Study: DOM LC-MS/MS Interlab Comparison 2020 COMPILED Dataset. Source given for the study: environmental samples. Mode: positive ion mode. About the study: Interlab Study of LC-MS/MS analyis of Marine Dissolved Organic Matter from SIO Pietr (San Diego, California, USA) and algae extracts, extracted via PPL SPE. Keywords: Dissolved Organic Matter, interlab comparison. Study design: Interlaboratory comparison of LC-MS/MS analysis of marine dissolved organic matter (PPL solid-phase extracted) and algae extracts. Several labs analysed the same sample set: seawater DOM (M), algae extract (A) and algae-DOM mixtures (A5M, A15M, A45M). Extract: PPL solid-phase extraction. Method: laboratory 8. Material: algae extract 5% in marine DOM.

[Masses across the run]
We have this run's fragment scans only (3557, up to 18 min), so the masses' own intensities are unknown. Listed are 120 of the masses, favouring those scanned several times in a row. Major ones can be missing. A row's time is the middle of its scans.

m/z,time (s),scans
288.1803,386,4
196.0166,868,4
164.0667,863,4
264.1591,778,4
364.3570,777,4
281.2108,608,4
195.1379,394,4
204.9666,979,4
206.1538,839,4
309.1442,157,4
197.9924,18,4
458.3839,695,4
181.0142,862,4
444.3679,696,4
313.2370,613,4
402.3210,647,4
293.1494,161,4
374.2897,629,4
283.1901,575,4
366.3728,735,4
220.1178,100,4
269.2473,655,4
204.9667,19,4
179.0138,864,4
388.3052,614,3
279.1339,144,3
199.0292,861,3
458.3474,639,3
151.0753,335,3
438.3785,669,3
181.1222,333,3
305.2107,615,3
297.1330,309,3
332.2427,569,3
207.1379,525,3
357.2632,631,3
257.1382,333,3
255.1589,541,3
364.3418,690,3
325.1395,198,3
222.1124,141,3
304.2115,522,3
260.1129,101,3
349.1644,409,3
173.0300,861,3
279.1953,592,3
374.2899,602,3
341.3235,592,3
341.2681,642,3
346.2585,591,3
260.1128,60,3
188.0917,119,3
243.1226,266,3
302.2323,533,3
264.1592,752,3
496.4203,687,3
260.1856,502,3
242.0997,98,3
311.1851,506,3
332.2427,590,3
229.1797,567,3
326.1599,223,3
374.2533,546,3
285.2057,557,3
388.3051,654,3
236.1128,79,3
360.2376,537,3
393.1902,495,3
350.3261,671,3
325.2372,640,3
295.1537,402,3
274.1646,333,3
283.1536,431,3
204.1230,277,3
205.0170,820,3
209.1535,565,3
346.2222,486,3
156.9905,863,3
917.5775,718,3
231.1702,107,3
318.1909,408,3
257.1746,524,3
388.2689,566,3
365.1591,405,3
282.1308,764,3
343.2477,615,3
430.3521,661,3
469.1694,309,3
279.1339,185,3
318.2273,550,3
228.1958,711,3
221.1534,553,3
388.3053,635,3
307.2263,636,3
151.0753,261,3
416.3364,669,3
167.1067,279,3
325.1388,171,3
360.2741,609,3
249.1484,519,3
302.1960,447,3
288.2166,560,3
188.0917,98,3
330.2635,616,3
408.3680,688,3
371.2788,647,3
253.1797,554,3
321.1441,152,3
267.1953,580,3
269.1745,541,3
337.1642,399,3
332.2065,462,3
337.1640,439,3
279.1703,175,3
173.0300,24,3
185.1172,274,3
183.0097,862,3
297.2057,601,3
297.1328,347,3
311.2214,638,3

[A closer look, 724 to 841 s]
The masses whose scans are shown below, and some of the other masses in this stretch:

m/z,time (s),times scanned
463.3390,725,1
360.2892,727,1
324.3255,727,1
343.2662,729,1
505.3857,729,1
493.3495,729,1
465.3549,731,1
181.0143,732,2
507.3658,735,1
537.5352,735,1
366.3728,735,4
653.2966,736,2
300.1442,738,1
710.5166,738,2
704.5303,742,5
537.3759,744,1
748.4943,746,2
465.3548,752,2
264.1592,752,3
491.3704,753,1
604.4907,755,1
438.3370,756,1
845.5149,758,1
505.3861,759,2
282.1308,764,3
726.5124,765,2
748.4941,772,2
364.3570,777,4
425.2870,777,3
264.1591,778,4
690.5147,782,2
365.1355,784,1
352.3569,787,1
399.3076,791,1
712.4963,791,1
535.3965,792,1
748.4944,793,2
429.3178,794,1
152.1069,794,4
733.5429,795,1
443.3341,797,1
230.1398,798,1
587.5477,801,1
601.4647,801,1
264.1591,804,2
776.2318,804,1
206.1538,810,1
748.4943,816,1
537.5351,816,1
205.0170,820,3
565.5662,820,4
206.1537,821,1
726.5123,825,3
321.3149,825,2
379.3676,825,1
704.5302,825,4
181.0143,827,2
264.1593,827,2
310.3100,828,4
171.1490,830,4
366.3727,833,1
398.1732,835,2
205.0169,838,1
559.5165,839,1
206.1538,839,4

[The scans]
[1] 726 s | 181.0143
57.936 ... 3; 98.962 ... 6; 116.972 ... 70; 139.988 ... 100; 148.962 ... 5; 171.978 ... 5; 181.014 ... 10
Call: Likely inorganic or metal-containing ion.

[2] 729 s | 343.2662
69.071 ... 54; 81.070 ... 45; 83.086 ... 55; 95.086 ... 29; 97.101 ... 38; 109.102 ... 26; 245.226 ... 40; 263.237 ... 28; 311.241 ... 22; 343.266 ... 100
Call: Best ion formula, uncertain: C20H39O2S+.
Peak assignments:
- m/z 343.266 C20H39O2S+ precursor
- m/z 311.241 C19H35OS+
- m/z 263.237 C18H31O+
- m/z 245.226 C18H29+
- m/z 109.102 C8H13+
- m/z 97.101 C7H13+
- m/z 95.086 C7H11+
- m/z 83.086 C6H11+
- m/z 81.070 C6H9+
- m/z 69.071 C5H9+

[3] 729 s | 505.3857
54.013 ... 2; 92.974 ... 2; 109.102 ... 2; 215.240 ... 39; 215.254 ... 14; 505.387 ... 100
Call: Best ion formula, uncertain: C29H54NaO5+. This ion alone may not settle the call.

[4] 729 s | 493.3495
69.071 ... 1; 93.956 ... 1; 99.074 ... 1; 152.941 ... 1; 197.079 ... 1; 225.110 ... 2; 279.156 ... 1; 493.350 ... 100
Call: Best ion formula, uncertain: C27H50NaO6+.
Peak assignments:
- m/z 493.350 C27H50NaO6+ precursor
- m/z 225.110 C10H18NaO4+
- m/z 197.079 C8H14NaO4+
- m/z 69.071 C5H9+

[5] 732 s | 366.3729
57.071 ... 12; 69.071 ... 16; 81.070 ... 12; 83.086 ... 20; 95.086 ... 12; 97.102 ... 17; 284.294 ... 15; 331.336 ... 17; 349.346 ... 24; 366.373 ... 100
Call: Likely formula C24H47NO ([M+H]+, ion C24H48NO+). This scan alone may not settle the call.
Peak assignments:
- m/z 366.373 C24H48NO+ precursor
- m/z 349.346 C24H45O+
- m/z 331.336 C24H43+
- m/z 97.102 C7H13+
- m/z 95.086 C7H11+
- m/z 83.086 C6H11+
- m/z 81.070 C6H9+
- m/z 69.071 C5H9+
- m/z 57.071 C4H9+

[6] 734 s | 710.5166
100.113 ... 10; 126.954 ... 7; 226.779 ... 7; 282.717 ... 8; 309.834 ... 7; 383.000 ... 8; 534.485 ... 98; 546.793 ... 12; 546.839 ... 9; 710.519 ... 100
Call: [M+Na]+ of C38H73NO9; a weak lead is alpha-glucuronyl ceramide, CCCCCCCCCCCCCCCC(O)C(COC1OC(C(=O)O)C(O)C(O)C1O)NC(=O)CCCCCCCCCCCCC or something close to it. This ion alone may not settle the call.
Peak assignments:
- m/z 710.519 C38H73NNaO9+ precursor
- m/z 534.485 C32H65NNaO3+
- m/z 100.113 C6H14N+

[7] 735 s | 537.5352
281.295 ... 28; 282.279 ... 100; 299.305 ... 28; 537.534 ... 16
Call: [M+H]+ of C34H68N2O2; probably N-[2-(hexadecanoylamino)ethyl]hexadecanamide, CCCCCCCCCCCCCCCC(=O)NCCNC(=O)CCCCCCCCCCCCCCC or a near isomer. Likely class: Fatty Acyls.
Peak assignments:
- m/z 537.534 C34H69N2O2+ precursor
- m/z 299.305 C18H39N2O+
- m/z 282.279 C18H36NO+
- m/z 281.295 C18H37N2+

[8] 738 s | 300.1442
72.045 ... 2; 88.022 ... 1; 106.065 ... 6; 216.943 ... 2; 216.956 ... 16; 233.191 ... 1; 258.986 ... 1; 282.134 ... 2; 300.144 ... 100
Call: Neutral losses: H2O to 282.134. Low-mass fragments fit 106.065 C7H8N+, 72.045 C3H6NO+. No confident formula. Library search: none.

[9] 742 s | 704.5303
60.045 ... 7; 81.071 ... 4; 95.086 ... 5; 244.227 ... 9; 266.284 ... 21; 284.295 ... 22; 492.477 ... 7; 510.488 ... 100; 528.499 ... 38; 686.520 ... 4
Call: [M+H]+ of C38H73NO10; a weak lead is Alpha-Galactouronosylceramide II, CCCCCCCCCCCCCCCC(O)C(COC1OC(C(=O)O)C(O)C(O)C1O)NC(=O)C(O)CCCCCCCCCCCC or something close to it.
Peak assignments:
- m/z 528.499 C32H66NO4+
- m/z 510.488 C32H64NO3+
- m/z 284.295 C18H38NO+
- m/z 266.284 C18H36N+
- m/z 244.227 C14H30NO2+
- m/z 95.086 C7H11+
- m/z 60.045 C2H6NO+

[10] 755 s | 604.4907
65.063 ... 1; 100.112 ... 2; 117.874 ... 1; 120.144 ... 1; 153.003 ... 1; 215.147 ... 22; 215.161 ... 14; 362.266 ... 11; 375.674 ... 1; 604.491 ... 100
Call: Best ion formula, uncertain: C35H67NNaO5+. This ion alone may not settle the call.

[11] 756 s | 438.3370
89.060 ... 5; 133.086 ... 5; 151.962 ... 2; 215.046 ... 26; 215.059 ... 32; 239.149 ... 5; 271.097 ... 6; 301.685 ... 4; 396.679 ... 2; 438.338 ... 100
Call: Low-mass fragments fit 133.086 C6H13O3+, 89.060 C4H9O2+. Possible markers: 133.086 (polyethylene glycol unit), 89.060 (polyethylene glycol unit). No confident formula. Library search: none.

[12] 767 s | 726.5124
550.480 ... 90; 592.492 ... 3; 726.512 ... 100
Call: Likely formula C38H73NO10 ([M+Na]+, ion C38H73NNaO10+).
Peak assignments:
- m/z 726.512 C38H73NNaO10+ precursor
- m/z 550.480 C32H65NNaO4+
Ranked candidates for C38H73NO10 [M+Na]+:
- Alpha-Galactouronosylceramide II, CCCCCCCCCCCCCCCC(O)C(COC1OC(C(=O)O)C(O)C(O)C1O)NC(=O)C(O)CCCCCCCCCCCC, p=39%
- CCCCCCCCCCCCCCC(O)C(O)C(COC1OC(C(=O)O)C(O)C(O)C1O)NC(=O)CCCCCCCCCCCCC (in silico), p=7%
- none of these, p=54%

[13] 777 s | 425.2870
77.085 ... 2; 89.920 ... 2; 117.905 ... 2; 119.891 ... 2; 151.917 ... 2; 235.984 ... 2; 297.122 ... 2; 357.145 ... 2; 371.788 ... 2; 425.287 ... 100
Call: Best ion formula, uncertain: C22H42NaO6+.

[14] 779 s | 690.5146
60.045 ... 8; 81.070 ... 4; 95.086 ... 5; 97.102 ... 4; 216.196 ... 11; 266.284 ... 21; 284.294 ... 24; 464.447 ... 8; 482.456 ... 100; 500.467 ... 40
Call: Probably HexCer 31:1;O4, C37H71NO10, as [M+H]+.
Peak assignments:
- m/z 500.467 C30H62NO4+
- m/z 482.456 C30H60NO3+
- m/z 464.447 C30H58NO2+
- m/z 284.294 C18H38NO+
- m/z 266.284 C18H36N+
- m/z 216.196 C12H26NO2+
- m/z 97.102 C7H13+
- m/z 95.086 C7H11+
- m/z 81.070 C6H9+
- m/z 60.045 C2H6NO+

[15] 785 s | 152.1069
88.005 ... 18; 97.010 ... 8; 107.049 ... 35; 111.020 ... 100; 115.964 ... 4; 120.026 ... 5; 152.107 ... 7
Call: Best ion formula, uncertain: C9H14NO+. Much of the strong signal is not assigned to this ion.

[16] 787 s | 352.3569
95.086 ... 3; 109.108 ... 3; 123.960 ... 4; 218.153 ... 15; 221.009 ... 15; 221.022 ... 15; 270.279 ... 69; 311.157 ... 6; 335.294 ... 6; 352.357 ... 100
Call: Tentative formulas, best first: C23H46NO+ 0.16. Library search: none.

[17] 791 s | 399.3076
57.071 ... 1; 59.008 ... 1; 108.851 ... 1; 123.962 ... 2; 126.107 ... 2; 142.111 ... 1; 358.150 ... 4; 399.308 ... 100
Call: Ion formula C21H44NaO5+; adduct and structure open. This ion alone may not settle the call.

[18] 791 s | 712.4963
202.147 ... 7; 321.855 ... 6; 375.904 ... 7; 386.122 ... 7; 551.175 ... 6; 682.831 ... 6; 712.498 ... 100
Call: Ion formula C37H71NNaO10+; adduct and structure open. This ion alone may not settle the call.

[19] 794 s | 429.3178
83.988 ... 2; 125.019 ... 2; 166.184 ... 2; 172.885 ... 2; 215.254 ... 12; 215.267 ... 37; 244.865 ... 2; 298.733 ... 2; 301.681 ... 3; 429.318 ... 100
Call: Best ion formula, uncertain: C22H46NaO6+. This ion alone may not settle the call.

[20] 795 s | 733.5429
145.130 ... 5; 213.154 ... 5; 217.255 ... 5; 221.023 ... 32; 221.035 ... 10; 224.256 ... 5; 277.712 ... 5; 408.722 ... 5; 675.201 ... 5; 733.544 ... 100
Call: Best ion formula, uncertain: C38H78NaO11+. This ion alone may not settle the call.

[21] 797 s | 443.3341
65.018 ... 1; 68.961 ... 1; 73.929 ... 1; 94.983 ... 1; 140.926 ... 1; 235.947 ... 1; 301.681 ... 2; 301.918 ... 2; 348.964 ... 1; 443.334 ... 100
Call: Ion formula C23H48NaO6+; adduct and structure open. This ion alone may not settle the call.

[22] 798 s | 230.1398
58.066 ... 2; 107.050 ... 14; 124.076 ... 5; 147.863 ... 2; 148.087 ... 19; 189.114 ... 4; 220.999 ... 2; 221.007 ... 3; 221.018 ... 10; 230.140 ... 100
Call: Best ion formula, uncertain: C12H16N5+. The call may need more than this one scan.

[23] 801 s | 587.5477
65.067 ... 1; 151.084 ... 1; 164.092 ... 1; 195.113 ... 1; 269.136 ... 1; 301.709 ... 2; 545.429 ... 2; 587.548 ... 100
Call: Ion formula C36H72N2NaO2+; adduct and structure open. This ion alone may not settle the call.

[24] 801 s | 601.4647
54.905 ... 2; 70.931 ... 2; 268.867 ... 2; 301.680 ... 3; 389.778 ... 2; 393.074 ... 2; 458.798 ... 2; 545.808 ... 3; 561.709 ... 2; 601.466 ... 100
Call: Ion formula C32H66NaO8+; adduct and structure open. This ion alone may not settle the call.

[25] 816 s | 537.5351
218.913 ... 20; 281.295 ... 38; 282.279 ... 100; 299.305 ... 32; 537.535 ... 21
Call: [M+H]+ of C34H68N2O2; probably N-[2-(hexadecanoylamino)ethyl]hexadecanamide, CCCCCCCCCCCCCCCC(=O)NCCNC(=O)CCCCCCCCCCCCCCC or a near isomer.
Peak assignments:
- m/z 537.535 C34H69N2O2+ precursor
- m/z 299.305 C18H39N2O+
- m/z 282.279 C18H36NO+
- m/z 281.295 C18H37N2+

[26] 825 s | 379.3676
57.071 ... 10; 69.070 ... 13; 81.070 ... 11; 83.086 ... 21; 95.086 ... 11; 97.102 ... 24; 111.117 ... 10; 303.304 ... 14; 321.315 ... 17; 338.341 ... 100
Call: A weak lead: FA 22:1 amide, C22H43NO, [M+CH3CN+H]+. This ion alone may not settle the call.
Peak assignments:
- m/z 338.341 C22H44NO+
- m/z 303.304 C22H39+
- m/z 111.117 C8H15+
- m/z 97.102 C7H13+
- m/z 95.086 C7H11+
- m/z 83.086 C6H11+
- m/z 81.070 C6H9+
- m/z 69.070 C5H9+
- m/z 57.071 C4H9+

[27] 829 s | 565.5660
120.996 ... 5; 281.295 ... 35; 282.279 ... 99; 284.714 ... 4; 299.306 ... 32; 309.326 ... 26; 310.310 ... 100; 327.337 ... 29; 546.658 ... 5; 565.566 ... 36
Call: [M+H]+ of C36H72N2O2; probably N-[2-(hexadecanoylamino)ethyl]octadecanamide, CCCCCCCCCCCCCCCCCC(=O)NCCNC(=O)CCCCCCCCCCCCCCC or a near isomer. Likely class: Fatty Acyls.
Peak assignments:
- m/z 565.566 C36H73N2O2+ precursor
- m/z 327.337 C20H43N2O+
- m/z 310.310 C20H40NO+
- m/z 299.306 C18H39N2O+
- m/z 282.279 C18H36NO+

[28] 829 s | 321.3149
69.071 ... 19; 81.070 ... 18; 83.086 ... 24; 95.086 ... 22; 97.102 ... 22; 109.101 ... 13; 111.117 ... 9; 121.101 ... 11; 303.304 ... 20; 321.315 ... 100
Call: Best ion formula, uncertain: C22H41O+. This scan alone may not settle the call.
Peak assignments:
- m/z 321.315 C22H41O+ precursor
- m/z 121.101 C9H13+
- m/z 111.117 C8H15+
- m/z 109.101 C8H13+
- m/z 97.102 C7H13+
- m/z 95.086 C7H11+
- m/z 83.086 C6H11+
- m/z 81.070 C6H9+
- m/z 69.071 C5H9+

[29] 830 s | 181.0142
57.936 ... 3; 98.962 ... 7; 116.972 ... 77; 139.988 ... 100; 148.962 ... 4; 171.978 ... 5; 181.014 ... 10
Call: Likely inorganic or metal-containing ion.

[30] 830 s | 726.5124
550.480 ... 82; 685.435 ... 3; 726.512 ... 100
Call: Likely formula C38H73NO10 ([M+Na]+, ion C38H73NNaO10+). Likely class: Sphingolipids.
Peak assignments:
- m/z 726.512 C38H73NNaO10+ precursor
- m/z 550.480 C32H65NNaO4+
Ranked candidates for C38H73NO10 [M+Na]+:
- Alpha-Galactouronosylceramide II, CCCCCCCCCCCCCCCC(O)C(COC1OC(C(=O)O)C(O)C(O)C1O)NC(=O)C(O)CCCCCCCCCCCC, p=39%
- CCCCCCCCCCCCCCC(O)C(O)C(COC1OC(C(=O)O)C(O)C(O)C1O)NC(=O)CCCCCCCCCCCCC (in silico), p=7%
- none of these, p=54%

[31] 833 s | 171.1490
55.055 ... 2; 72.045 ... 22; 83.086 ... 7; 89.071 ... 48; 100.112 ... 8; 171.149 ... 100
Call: Likely formula C9H18N2O ([M+H]+, ion C9H19N2O+).
Peak assignments:
- m/z 171.149 C9H19N2O+ precursor
- m/z 100.112 C6H14N+
- m/z 89.071 C3H9N2O+
- m/z 83.086 C6H11+
- m/z 72.045 C3H6NO+
Ranked candidates for C9H18N2O [M+H]+:
- 3-Cyclohexyl-1,1-dimethylurea, CN(C)C(=O)NC1CCCCC1, p=28%
- none of these, p=72%

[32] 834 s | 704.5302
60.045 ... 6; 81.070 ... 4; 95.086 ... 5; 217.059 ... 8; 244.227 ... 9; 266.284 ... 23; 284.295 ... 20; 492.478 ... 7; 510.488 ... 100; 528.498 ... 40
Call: [M+H]+ of C38H73NO10; a weak lead is Alpha-Galactouronosylceramide II, CCCCCCCCCCCCCCCC(O)C(COC1OC(C(=O)O)C(O)C(O)C1O)NC(=O)C(O)CCCCCCCCCCCC or something close to it. Likely class: Sphingolipids.
Peak assignments:
- m/z 528.498 C32H66NO4+
- m/z 510.488 C32H64NO3+
- m/z 492.478 C32H62NO2+
- m/z 284.295 C18H38NO+
- m/z 266.284 C18H36N+
- m/z 244.227 C14H30NO2+
- m/z 95.086 C7H11+
- m/z 81.070 C6H9+
- m/z 60.045 C2H6NO+

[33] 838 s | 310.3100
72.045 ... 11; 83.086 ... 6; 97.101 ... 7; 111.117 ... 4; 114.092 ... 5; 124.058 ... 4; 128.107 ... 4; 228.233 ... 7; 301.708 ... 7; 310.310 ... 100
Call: Best ion formula, uncertain: C20H40NO+. May be an in-source fragment.
Peak assignments:
- m/z 310.310 C20H40NO+ precursor
- m/z 228.233 C14H30NO+
- m/z 128.107 C7H14NO+
- m/z 114.092 C6H12NO+
- m/z 111.117 C8H15+
- m/z 97.101 C7H13+
- m/z 83.086 C6H11+
- m/z 72.045 C3H6NO+

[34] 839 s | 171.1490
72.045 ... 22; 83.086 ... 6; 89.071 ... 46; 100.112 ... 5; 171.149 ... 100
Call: Likely formula C9H18N2O ([M+H]+, ion C9H19N2O+).
Peak assignments:
- m/z 171.149 C9H19N2O+ precursor
- m/z 100.112 C6H14N+
- m/z 89.071 C3H9N2O+
- m/z 83.086 C6H11+
- m/z 72.045 C3H6NO+
Ranked candidates for C9H18N2O [M+H]+:
- 3-Cyclohexyl-1,1-dimethylurea, CN(C)C(=O)NC1CCCCC1, p=28%
- none of these, p=72%

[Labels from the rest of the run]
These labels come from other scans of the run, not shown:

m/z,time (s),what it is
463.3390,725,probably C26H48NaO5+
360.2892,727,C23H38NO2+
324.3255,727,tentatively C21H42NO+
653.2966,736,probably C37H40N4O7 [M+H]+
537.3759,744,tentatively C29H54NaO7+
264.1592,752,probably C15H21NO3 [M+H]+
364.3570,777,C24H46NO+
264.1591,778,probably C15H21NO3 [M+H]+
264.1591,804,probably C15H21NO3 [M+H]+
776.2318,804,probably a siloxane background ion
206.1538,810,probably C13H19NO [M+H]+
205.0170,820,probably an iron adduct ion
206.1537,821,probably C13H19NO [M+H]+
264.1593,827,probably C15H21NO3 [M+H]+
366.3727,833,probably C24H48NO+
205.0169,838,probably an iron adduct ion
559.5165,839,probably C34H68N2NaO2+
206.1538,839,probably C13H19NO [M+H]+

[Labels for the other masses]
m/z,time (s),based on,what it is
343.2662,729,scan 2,tentatively C20H39O2S+
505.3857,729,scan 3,tentatively C29H54NaO5+
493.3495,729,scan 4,tentatively C27H50NaO6+
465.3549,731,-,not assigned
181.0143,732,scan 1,probably an inorganic or metal-containing ion
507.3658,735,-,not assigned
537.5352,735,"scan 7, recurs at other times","likely N-[2-(hexadecanoylamino)ethyl]hexadecanamide or an isomer, C34H68N2O2 [M+H]+, usually a lab contaminant (perhaps background, or a peak's tail)"
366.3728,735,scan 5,probably C24H47NO [M+H]+
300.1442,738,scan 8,not assigned
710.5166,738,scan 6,"tentatively alpha-glucuronyl ceramide or an isomer, C38H73NO9 [M+Na]+"
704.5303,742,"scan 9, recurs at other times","tentatively Alpha-Galactouronosylceramide II or an isomer, C38H73NO10 [M+H]+ (perhaps background, or a peak's tail)"
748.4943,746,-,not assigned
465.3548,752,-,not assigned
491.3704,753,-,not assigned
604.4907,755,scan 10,tentatively C35H67NNaO5+
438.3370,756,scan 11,not assigned
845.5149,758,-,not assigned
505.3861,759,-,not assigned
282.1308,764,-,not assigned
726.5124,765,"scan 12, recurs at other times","probably C38H73NO10 [M+Na]+ (perhaps background, or a peak's tail)"
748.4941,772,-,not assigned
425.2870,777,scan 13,tentatively C22H42NaO6+
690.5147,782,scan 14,"likely HexCer 31:1;O4, C37H71NO10 [M+H]+"
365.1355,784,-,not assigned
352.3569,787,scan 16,not assigned
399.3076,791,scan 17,probably C21H44NaO5+
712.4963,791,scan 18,probably C37H71NNaO10+
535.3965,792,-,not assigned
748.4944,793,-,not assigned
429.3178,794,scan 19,tentatively C22H46NaO6+
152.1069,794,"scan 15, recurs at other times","tentatively C9H14NO+ (the spectrum may be mixed) (perhaps background, or a peak's tail)"
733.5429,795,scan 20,tentatively C38H78NaO11+
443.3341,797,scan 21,probably C23H48NaO6+
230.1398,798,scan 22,tentatively C12H16N5+
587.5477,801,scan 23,probably C36H72N2NaO2+
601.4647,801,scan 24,probably C32H66NaO8+
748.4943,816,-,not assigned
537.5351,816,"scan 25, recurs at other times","likely N-[2-(hexadecanoylamino)ethyl]hexadecanamide or an isomer, C34H68N2O2 [M+H]+, usually a lab contaminant (perhaps background, or a peak's tail)"
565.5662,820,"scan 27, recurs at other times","likely N-[2-(hexadecanoylamino)ethyl]octadecanamide or an isomer, C36H72N2O2 [M+H]+, usually a lab contaminant (perhaps background, or a peak's tail)"
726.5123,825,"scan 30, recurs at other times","probably C38H73NO10 [M+Na]+ (perhaps background, or a peak's tail)"
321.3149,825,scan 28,tentatively C22H41O+
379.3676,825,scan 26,"tentatively FA 22:1 amide, C22H43NO [M+CH3CN+H]+, usually a lab contaminant"
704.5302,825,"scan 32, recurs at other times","tentatively Alpha-Galactouronosylceramide II or an isomer, C38H73NO10 [M+H]+ (perhaps background, or a peak's tail)"
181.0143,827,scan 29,probably an inorganic or metal-containing ion
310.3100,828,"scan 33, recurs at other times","tentatively C20H40NO+ (perhaps background, or a peak's tail)"
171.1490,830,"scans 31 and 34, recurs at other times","probably C9H18N2O [M+H]+ (perhaps background, or a peak's tail)"
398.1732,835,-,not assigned